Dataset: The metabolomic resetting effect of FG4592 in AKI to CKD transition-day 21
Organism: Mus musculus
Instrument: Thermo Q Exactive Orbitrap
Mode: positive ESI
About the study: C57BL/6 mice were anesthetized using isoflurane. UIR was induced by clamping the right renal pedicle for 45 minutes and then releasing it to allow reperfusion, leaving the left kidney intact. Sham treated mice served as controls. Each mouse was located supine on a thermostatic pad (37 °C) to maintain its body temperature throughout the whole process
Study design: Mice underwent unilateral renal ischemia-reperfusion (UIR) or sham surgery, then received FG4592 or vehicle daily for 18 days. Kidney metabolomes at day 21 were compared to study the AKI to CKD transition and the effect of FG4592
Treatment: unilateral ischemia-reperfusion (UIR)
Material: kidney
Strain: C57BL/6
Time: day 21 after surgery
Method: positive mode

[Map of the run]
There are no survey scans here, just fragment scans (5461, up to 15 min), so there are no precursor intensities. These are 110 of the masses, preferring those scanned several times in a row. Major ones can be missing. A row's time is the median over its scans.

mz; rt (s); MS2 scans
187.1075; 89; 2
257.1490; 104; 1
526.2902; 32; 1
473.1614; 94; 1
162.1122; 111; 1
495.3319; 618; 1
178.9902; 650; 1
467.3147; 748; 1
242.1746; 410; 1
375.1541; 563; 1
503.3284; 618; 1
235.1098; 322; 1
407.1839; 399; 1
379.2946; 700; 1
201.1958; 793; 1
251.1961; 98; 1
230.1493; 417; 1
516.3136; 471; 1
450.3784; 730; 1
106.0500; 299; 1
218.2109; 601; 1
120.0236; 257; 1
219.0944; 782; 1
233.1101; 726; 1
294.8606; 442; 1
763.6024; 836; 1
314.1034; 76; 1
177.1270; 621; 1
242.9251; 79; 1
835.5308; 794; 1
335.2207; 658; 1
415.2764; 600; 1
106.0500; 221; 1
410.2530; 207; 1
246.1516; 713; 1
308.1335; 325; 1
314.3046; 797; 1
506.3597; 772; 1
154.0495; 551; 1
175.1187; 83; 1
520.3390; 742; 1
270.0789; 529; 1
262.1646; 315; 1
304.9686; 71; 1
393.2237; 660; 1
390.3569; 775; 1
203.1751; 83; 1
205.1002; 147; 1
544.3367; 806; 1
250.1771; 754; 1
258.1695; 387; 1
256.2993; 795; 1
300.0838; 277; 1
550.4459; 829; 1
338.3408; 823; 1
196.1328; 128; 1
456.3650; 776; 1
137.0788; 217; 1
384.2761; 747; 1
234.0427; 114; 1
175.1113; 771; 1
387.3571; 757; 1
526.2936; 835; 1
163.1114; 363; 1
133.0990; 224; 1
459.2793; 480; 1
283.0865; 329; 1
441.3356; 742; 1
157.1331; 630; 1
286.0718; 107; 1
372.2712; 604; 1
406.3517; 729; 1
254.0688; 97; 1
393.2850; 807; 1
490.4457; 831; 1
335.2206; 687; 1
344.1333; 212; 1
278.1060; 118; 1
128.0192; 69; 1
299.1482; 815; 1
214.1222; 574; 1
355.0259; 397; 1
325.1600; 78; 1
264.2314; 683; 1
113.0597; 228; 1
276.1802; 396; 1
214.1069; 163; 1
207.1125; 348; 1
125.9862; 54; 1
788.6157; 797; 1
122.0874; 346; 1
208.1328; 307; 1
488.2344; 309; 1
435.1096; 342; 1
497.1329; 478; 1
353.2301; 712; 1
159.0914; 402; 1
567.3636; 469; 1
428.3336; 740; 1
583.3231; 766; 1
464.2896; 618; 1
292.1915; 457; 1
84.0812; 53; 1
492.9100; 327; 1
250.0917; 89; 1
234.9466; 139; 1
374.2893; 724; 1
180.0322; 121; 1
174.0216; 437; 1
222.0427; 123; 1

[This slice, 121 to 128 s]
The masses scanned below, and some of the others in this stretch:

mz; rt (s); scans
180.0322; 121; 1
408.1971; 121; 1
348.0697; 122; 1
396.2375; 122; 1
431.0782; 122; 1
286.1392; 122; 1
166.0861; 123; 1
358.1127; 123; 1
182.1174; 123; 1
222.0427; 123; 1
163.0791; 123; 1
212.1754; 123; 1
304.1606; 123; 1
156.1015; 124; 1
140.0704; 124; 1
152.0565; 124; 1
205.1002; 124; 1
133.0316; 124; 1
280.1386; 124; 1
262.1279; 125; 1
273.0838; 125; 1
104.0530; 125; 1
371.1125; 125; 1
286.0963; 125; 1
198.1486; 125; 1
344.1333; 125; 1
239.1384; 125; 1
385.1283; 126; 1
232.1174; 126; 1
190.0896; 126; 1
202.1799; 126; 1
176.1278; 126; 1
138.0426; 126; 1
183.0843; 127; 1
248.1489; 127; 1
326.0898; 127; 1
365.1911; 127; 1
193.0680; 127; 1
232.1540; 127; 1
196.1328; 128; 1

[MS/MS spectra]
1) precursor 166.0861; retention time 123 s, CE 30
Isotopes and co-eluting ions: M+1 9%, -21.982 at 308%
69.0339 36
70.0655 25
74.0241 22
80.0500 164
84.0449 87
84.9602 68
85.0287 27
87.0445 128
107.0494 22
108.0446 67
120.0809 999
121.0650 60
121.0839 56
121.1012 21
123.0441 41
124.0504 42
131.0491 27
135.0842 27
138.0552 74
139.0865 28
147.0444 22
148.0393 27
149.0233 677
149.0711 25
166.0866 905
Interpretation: Likely Phenylalanine, NC(Cc1ccccc1)C(=O)O (C9H11NO2, [M+H]+).
Assigned peaks:
- 80.0500 = C5H6N+ (loss of C4H6O2)
- 84.0449 = C4H6NO+ (loss of C5H6O)
- 87.0445 = C4H7O2+ (loss of C5H5N)
- 108.0446 = C6H6NO+ (loss of C3H6O)
- 120.0809 = C8H10N+ phenylalanine immonium
- 121.0650 = C8H9O+ (loss of CH3NO)
- 123.0441 = C7H7O2+ (loss of C2H5N)
- 138.0552 = C7H8NO2+ (loss of C2H4)
- 166.0866 = C9H12NO2+ (precursor)
Ranked candidates for C9H11NO2 [M+H]+:
- Phenylalanine, NC(Cc1ccccc1)C(=O)O 0.82
- none of these 0.18

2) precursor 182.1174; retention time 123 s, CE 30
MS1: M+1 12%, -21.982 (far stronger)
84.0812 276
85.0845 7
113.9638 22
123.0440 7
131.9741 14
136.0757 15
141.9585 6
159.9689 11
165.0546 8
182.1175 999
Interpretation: Likely formula C10H15NO2 ([M+H]+, ion C10H16NO2+).
Assigned peaks:
- 84.0812 = C5H10N+ (loss of C5H6O2)
- 136.0757 = C8H10NO+ (loss of C2H6O)
- 182.1175 = C10H16NO2+ (precursor)

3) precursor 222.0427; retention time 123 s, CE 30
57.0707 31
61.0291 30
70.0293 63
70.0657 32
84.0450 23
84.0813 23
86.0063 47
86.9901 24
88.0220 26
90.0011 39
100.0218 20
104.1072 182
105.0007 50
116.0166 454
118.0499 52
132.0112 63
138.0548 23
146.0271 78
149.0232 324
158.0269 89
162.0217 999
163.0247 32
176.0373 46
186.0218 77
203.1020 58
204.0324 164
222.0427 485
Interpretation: Likely formula C7H11NO5S ([M+H]+, ion C7H12NO5S+). Class: Carboxylic acids and derivatives.
Assigned peaks:
- 70.0293 = C3H4NO+
- 86.0063 = C3H4NS+
- 105.0007 = C3H5O2S+
- 116.0166 = C4H6NOS+
- 118.0499 = C4H8NO3+
- 132.0112 = C4H6NO2S+ (loss of C3H6O3)
- 146.0271 = C5H8NO2S+ (loss of C2H4O3)
- 158.0269 = C6H8NO2S+ (loss of CH2O2 + H2O)
- 162.0217 = C5H8NO3S+ (loss of C2H4O2)
- 176.0373 = C6H10NO3S+ (loss of CH2O2)
- 186.0218 = C7H8NO3S+ (loss of 2 H2O)
- 204.0324 = C7H10NO4S+ (loss of H2O)
- 222.0427 = C7H12NO5S+ (precursor)

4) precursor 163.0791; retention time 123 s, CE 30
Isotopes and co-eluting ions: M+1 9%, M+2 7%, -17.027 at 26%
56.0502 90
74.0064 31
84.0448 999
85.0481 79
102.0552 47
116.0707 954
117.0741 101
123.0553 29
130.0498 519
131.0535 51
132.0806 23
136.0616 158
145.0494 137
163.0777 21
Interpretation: Likely Glutamic acid gamma methyl ester, COC(=O)CCC(N)C(=O)O (C6H11NO4, [M+H]+). Class: Carboxylic acids and derivatives. The selected precursor is its M+1 isotope peak.

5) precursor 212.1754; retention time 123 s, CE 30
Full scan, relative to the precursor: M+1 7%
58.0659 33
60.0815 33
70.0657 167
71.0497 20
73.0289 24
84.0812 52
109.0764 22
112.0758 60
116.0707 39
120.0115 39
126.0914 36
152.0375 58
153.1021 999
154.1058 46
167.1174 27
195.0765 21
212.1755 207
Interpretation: The ion is C11H22N3O+.
Assigned peaks:
- 70.0657 = C4H8N+
- 84.0812 = C5H10N+
- 112.0758 = C6H10NO+
- 153.1021 = C8H13N2O+ (loss of C3H9N)
- 212.1755 = C11H22N3O+ (precursor)

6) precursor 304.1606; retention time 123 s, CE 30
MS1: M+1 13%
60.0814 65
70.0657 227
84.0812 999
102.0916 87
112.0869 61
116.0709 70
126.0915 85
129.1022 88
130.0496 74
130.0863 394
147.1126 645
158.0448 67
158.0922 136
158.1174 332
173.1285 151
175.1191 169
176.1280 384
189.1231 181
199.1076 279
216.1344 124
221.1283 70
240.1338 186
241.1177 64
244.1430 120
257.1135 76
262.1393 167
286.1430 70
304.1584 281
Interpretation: Likely formula C11H21N5O5 ([M+H]+, ion C11H22N5O5+).
Assigned peaks:
- 60.0814 = C3H10N+
- 70.0657 = C4H8N+
- 84.0812 = C5H10N+
- 102.0916 = C5H12NO+
- 112.0869 = C5H10N3+
- 116.0709 = C5H10NO2+
- 126.0915 = C7H12NO+
- 129.1022 = C6H13N2O+
- 130.0496 = C5H8NO3+
- 130.0863 = C6H12NO2+
- 147.1126 = C6H15N2O2+
- 158.0448 = C6H8NO4+
- 158.0922 = C6H12N3O2+
- 158.1174 = C8H16NO2+
- 173.1285 = C8H17N2O2+
- 175.1191 = C6H15N4O2+
- 176.1280 = C8H18NO3+
- 189.1231 = C8H17N2O3+
- 199.1076 = C9H15N2O3+
- 216.1344 = C9H18N3O3+ (loss of C2H4N2O2)
- 262.1393 = C10H20N3O5+ (loss of CH2N2)

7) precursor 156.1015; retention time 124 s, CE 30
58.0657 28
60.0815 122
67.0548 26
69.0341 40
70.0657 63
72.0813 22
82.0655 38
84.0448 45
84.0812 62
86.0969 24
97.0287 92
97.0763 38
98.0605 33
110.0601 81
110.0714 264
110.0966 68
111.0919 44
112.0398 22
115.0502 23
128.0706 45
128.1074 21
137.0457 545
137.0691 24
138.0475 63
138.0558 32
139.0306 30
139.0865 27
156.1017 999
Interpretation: Tentative composition C8H14NO2+. The spectrum may be mixed.

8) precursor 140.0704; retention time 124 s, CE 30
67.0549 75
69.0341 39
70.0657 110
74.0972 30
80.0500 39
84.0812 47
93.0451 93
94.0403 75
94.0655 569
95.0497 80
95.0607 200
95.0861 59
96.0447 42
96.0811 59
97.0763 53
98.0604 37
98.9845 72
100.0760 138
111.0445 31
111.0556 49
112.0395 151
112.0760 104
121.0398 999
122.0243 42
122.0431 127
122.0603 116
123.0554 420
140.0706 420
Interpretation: The ion is C7H10NO2+.

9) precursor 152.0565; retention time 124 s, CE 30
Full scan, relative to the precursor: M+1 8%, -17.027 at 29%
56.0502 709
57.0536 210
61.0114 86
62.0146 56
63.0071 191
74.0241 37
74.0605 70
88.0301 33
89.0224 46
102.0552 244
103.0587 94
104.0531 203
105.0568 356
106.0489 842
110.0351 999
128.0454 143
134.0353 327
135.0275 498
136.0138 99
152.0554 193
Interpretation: The ion is C5H6N5O+.

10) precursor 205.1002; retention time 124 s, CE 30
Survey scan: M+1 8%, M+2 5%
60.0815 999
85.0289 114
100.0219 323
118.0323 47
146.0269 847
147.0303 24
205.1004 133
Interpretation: Tentative composition C8H17N2O2S+. Class: Carboxylic acids and derivatives.
Assigned peaks:
- 60.0815 = C3H10N+
- 85.0289 = C4H5O2+
- 100.0219 = C4H6NS+
- 118.0323 = C4H8NOS+ (loss of C4H9NO)
- 146.0269 = C5H8NO2S+ (loss of C3H9N)
- 205.1004 = C8H17N2O2S+ (precursor)
Ranked candidates for C8H17N2O2S [M]+:
- C[N+](C)(C)CC1NC(C(=O)O)CS1 (in silico) 0.17
- none of these 0.83

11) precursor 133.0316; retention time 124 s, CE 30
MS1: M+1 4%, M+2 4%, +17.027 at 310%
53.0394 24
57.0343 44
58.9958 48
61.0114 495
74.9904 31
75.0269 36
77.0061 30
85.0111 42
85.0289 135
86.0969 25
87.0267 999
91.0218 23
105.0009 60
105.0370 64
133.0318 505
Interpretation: Likely formula C5H8O2S ([M+H]+, ion C5H9O2S+). Class: Lactones.
Assigned peaks:
- 57.0343 = C3H5O+ (loss of C2H4OS)
- 58.9958 = C2H3S+ (loss of C3H6O2)
- 61.0114 = C2H5S+ (loss of C3H4O2)
- 85.0111 = C4H5S+ (loss of CH4O2)
- 85.0289 = C4H5O2+ (loss of CH4S)
- 87.0267 = C4H7S+ (loss of CH2O2)
- 105.0009 = C3H5O2S+ (loss of C2H4)
- 105.0370 = C4H9OS+ (loss of CO)
- 133.0318 = C5H9O2S+ (precursor)
Ranked candidates for C5H8O2S [M+H]+:
- 3-methylsulfanyloxolan-2-one, CSC1CCOC1=O 0.42
- none of these 0.58

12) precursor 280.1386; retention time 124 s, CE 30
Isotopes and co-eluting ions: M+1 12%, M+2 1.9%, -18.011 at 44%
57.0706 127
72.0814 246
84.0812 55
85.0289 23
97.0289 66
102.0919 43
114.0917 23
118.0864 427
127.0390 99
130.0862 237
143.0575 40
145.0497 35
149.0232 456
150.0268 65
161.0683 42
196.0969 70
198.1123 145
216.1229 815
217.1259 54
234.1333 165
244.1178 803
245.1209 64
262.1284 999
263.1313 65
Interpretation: Likely formula C11H21NO7 ([M+H]+, ion C11H22NO7+). Class: Carboxylic acids and derivatives.
Assigned peaks:
- 57.0706 = C4H9+
- 72.0814 = C4H10N+
- 84.0812 = C5H10N+
- 97.0289 = C5H5O2+
- 102.0919 = C5H12NO+
- 118.0864 = C5H12NO2+
- 127.0390 = C6H7O3+
- 130.0862 = C6H12NO2+
- 149.0232 = C8H5O3+
- 196.0969 = C10H14NO3+
- 198.1123 = C10H16NO3+
- 216.1229 = C10H18NO4+ (loss of CH2O2 + H2O)
- 234.1333 = C10H20NO5+ (loss of CH2O2)
- 244.1178 = C11H18NO5+ (loss of 2 H2O)
- 262.1284 = C11H20NO6+ (loss of H2O)

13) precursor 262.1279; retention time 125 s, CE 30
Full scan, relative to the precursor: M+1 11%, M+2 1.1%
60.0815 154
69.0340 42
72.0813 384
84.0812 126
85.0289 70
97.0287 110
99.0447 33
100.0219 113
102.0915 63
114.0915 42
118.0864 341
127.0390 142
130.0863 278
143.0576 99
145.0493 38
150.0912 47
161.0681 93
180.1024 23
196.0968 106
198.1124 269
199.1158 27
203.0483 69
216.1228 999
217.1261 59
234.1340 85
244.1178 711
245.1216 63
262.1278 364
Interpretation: Appears at about the same time as scan 12, and together they fit one molecule, C11H21NO7, as [M+H]+ there and [M+H-H2O]+ here. That would make the ion C11H20NO6+.
Assigned peaks:
- 60.0815 = C3H10N+
- 69.0340 = C4H5O+
- 72.0813 = C4H10N+
- 84.0812 = C5H10N+
- 85.0289 = C4H5O2+
- 97.0287 = C5H5O2+
- 102.0915 = C5H12NO+
- 114.0915 = C6H12NO+
- 118.0864 = C5H12NO2+
- 127.0390 = C6H7O3+
- 130.0863 = C6H12NO2+
- 150.0912 = C9H12NO+
- 196.0968 = C10H14NO3+
- 198.1124 = C10H16NO3+ (loss of CH2O2 + H2O)
- 216.1228 = C10H18NO4+ (loss of CH2O2)
- 234.1340 = C10H20NO5+ (loss of CO)
- 244.1178 = C11H18NO5+ (loss of H2O)
- 262.1278 = C11H20NO6+ (precursor)

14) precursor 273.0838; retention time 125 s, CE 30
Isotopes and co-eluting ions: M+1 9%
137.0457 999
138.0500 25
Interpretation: Tentative composition C10H9N8O2+.
Assigned peaks:
- 137.0457 = C5H5N4O+

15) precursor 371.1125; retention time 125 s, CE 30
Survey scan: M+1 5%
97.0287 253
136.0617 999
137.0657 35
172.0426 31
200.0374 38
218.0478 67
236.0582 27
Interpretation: Likely s-adenosyl-l-cysteine, Nc1ncnc2c1ncn2C1OC(CSCC(N)C(=O)O)C(O)C1O (C13H18N6O5S, [M+H]+). Class: 5'-deoxyribonucleosides.
Assigned peaks:
- 97.0287 = C5H5O2+
- 136.0617 = C5H6N5+ protonated adenine
- 218.0478 = C8H12NO4S+
Ranked candidates for C13H18N6O5S [M+H]+:
- s-adenosyl-l-cysteine, Nc1ncnc2c1ncn2C1OC(CSCC(N)C(=O)O)C(O)C1O 0.72
- none of these 0.28

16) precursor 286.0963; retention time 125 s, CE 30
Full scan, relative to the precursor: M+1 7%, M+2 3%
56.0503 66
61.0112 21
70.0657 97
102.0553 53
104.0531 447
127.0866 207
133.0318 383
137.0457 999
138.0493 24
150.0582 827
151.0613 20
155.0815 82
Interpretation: Ranked ion formulas (unconfirmed): C10H16N5O3S+, score 0.89. Top candidate: [M+H]+ of C10H15N5O3S. Under C10H16N5O3S+: assigned product ions: 155.0815 C7H11N2O2+, 150.0582 C5H12NO2S+, 137.0457 C5H5N4O+, 133.0318 C5H9O2S+, 127.0866 C6H11N2O+, 104.0531 C4H10NS+, 102.0553 C4H8NO2+, 70.0657 C4H8N+, 56.0503 C3H6N+.

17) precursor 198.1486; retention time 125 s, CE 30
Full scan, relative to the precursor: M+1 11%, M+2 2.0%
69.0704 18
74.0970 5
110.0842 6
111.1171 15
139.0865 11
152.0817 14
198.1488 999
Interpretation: Tentative composition C11H20NO2+. This scan alone may not settle the call.
Assigned peaks:
- 69.0704 = C5H9+
- 74.0970 = C4H12N+
- 111.1171 = C8H15+ (loss of C3H5NO2)
- 198.1488 = C11H20NO2+ (precursor)

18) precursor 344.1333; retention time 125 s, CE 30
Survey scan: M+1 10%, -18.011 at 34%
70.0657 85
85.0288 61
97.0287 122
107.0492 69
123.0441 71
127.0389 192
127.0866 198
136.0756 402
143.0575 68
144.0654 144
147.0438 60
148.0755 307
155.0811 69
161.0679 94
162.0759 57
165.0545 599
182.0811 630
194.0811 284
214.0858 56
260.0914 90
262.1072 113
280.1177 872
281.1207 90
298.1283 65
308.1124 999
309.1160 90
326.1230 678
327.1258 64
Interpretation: Likely N-Fructosyl tyrosine, O=C(O)C(Cc1ccc(O)cc1)NCC1(O)OC(CO)C(O)C1O or a close isomer (C15H21NO8, [M+H]+). Class: Carboxylic acids and derivatives.
Assigned peaks:
- 70.0657 = C4H8N+
- 85.0288 = C4H5O2+
- 97.0287 = C5H5O2+
- 107.0492 = C7H7O+
- 123.0441 = C7H7O2+
- 127.0389 = C6H7O3+
- 136.0756 = C8H10NO+
- 144.0654 = C6H10NO3+
- 147.0438 = C9H7O2+
- 148.0755 = C9H10NO+
- 162.0759 = C6H12NO4+
- 165.0545 = C9H9O3+
- 182.0811 = C9H12NO3+
- 194.0811 = C10H12NO3+
- 214.0858 = C13H12NO2+
- 260.0914 = C14H14NO4+
- 262.1072 = C14H16NO4+
- 280.1177 = C14H18NO5+ (loss of CH2O2 + H2O)
- 298.1283 = C14H20NO6+ (loss of CH2O2)
- 308.1124 = C15H18NO6+ (loss of 2 H2O)
Ranked candidates for C15H21NO8 [M+H]+:
- N-Fructosyl tyrosine, O=C(O)C(Cc1ccc(O)cc1)NCC1(O)OC(CO)C(O)C1O 0.23
- N-(1-deoxy-fructopyranos-1-yl)-tyrosine betaine, O=C(O)C(Cc1ccc(O)cc1)NCC1(O)OCC(O)C(O)C1O 0.15
- O=C(O)C(Cc1ccc(O)cc1)NCC(=O)C(O)C(O)C(O)CO 0.03
- none of these 0.59

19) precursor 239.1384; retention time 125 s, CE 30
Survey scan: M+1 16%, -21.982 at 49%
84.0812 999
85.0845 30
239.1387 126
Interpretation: Tentative composition C12H19N2O3+.
Assigned peaks:
- 84.0812 = C5H10N+
- 239.1387 = C12H19N2O3+ (precursor)

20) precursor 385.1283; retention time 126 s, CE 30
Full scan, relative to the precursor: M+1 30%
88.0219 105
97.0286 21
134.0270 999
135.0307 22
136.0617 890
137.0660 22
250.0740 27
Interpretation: Level 2: S-adenosylhomocysteine | C14H20N6O5S | [M+H]+ | c1nc(N)c2ncn(C3OC(CSCCC(N)C(=O)O)C(O)C3O)c2n1. Belongs to 5-deoxyribonucleosides.
Assigned peaks:
- 88.0219 = C3H6NS+
- 97.0286 = C5H5O2+
- 134.0270 = C4H8NO2S+
- 250.0740 = C9H16NO5S+

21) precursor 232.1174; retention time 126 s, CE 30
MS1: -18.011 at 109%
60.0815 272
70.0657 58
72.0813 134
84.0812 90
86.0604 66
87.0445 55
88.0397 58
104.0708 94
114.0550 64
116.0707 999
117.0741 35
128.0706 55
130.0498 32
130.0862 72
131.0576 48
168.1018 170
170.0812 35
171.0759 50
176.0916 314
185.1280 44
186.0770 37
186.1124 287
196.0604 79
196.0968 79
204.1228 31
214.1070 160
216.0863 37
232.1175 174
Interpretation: Likely formula C10H17NO5 ([M+H]+, ion C10H18NO5+). Class: Carboxylic acids and derivatives.
Assigned peaks:
- 60.0815 = C3H10N+
- 70.0657 = C4H8N+
- 72.0813 = C4H10N+
- 84.0812 = C5H10N+
- 86.0604 = C4H8NO+
- 87.0445 = C4H7O2+
- 88.0397 = C3H6NO2+
- 104.0708 = C4H10NO2+
- 114.0550 = C5H8NO2+
- 116.0707 = C5H10NO2+
- 128.0706 = C6H10NO2+
- 130.0862 = C6H12NO2+
- 168.1018 = C9H14NO2+ (loss of CH2O2 + H2O)
- 176.0916 = C7H14NO4+ (loss of C3H4O)
- 186.1124 = C9H16NO3+ (loss of CH2O2)
- 196.0968 = C10H14NO3+ (loss of 2 H2O)
- 214.1070 = C10H16NO4+ (loss of H2O)
- 232.1175 = C10H18NO5+ (precursor)

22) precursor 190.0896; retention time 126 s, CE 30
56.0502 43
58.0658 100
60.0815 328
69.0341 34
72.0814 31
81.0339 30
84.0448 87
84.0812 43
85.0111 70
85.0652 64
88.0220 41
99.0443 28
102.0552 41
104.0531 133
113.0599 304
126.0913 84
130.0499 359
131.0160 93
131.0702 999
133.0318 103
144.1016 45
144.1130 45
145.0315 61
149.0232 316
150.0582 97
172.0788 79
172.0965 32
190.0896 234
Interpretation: Likely Aceglutamide, CC(=O)NC(CCC(N)=O)C(=O)O (C7H12N2O4, [M+H]+). The selected precursor is its M+1 isotope peak. The spectrum may be mixed.

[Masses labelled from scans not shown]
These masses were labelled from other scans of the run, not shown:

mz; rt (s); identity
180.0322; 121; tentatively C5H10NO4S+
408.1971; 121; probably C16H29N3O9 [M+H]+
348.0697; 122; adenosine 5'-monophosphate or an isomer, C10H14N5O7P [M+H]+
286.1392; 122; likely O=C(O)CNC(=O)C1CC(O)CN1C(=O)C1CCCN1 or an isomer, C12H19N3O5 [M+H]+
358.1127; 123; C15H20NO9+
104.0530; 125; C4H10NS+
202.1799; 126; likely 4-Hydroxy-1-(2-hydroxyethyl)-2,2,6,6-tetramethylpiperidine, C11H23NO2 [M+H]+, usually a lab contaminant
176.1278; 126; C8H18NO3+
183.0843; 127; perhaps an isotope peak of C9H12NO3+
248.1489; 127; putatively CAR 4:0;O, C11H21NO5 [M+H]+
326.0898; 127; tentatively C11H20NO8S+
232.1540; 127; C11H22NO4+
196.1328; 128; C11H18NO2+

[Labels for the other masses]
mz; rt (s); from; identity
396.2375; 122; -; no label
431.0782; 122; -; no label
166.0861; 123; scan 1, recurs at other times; likely Phenylalanine, C9H11NO2 [M+H]+ (perhaps background, or a peak's tail)
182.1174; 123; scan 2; probably C10H15NO2 [M+H]+
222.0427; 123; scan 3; probably C7H11NO5S [M+H]+
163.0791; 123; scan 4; perhaps an isotope peak of C6H12NO4+
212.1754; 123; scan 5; C11H22N3O+
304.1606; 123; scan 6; probably C11H21N5O5 [M+H]+
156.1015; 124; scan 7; tentatively C8H14NO2+ (the spectrum may be mixed)
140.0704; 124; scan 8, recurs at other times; probably C7H10NO2+ (perhaps background, or a peak's tail)
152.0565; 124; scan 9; probably C5H6N5O+
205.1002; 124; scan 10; tentatively C8H17N2O2S+
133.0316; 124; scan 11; probably C5H8O2S [M+H]+
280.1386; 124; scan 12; probably C11H21NO7 [M+H]+
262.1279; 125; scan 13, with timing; probably [M+H-H2O]+ of the molecule that gives 280.1386 (C11H21NO7)
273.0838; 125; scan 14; tentatively C10H9N8O2+
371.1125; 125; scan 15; likely s-adenosyl-l-cysteine, C13H18N6O5S [M+H]+
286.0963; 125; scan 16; no label
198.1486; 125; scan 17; tentatively C11H20NO2+
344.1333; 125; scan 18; likely N-Fructosyl tyrosine or an isomer, C15H21NO8 [M+H]+
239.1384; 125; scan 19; tentatively C12H19N2O3+
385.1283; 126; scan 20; putatively S-adenosylhomocysteine, C14H20N6O5S [M+H]+
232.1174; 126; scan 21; probably C10H17NO5 [M+H]+
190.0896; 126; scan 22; perhaps an isotope peak of C7H13N2O4+
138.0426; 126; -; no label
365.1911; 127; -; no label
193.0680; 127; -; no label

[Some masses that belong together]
- At 124 s, 2 masses probably come from one molecule, C11H21NO7: 280.1386 [M+H]+ and 262.1279 [M+H-H2O]+.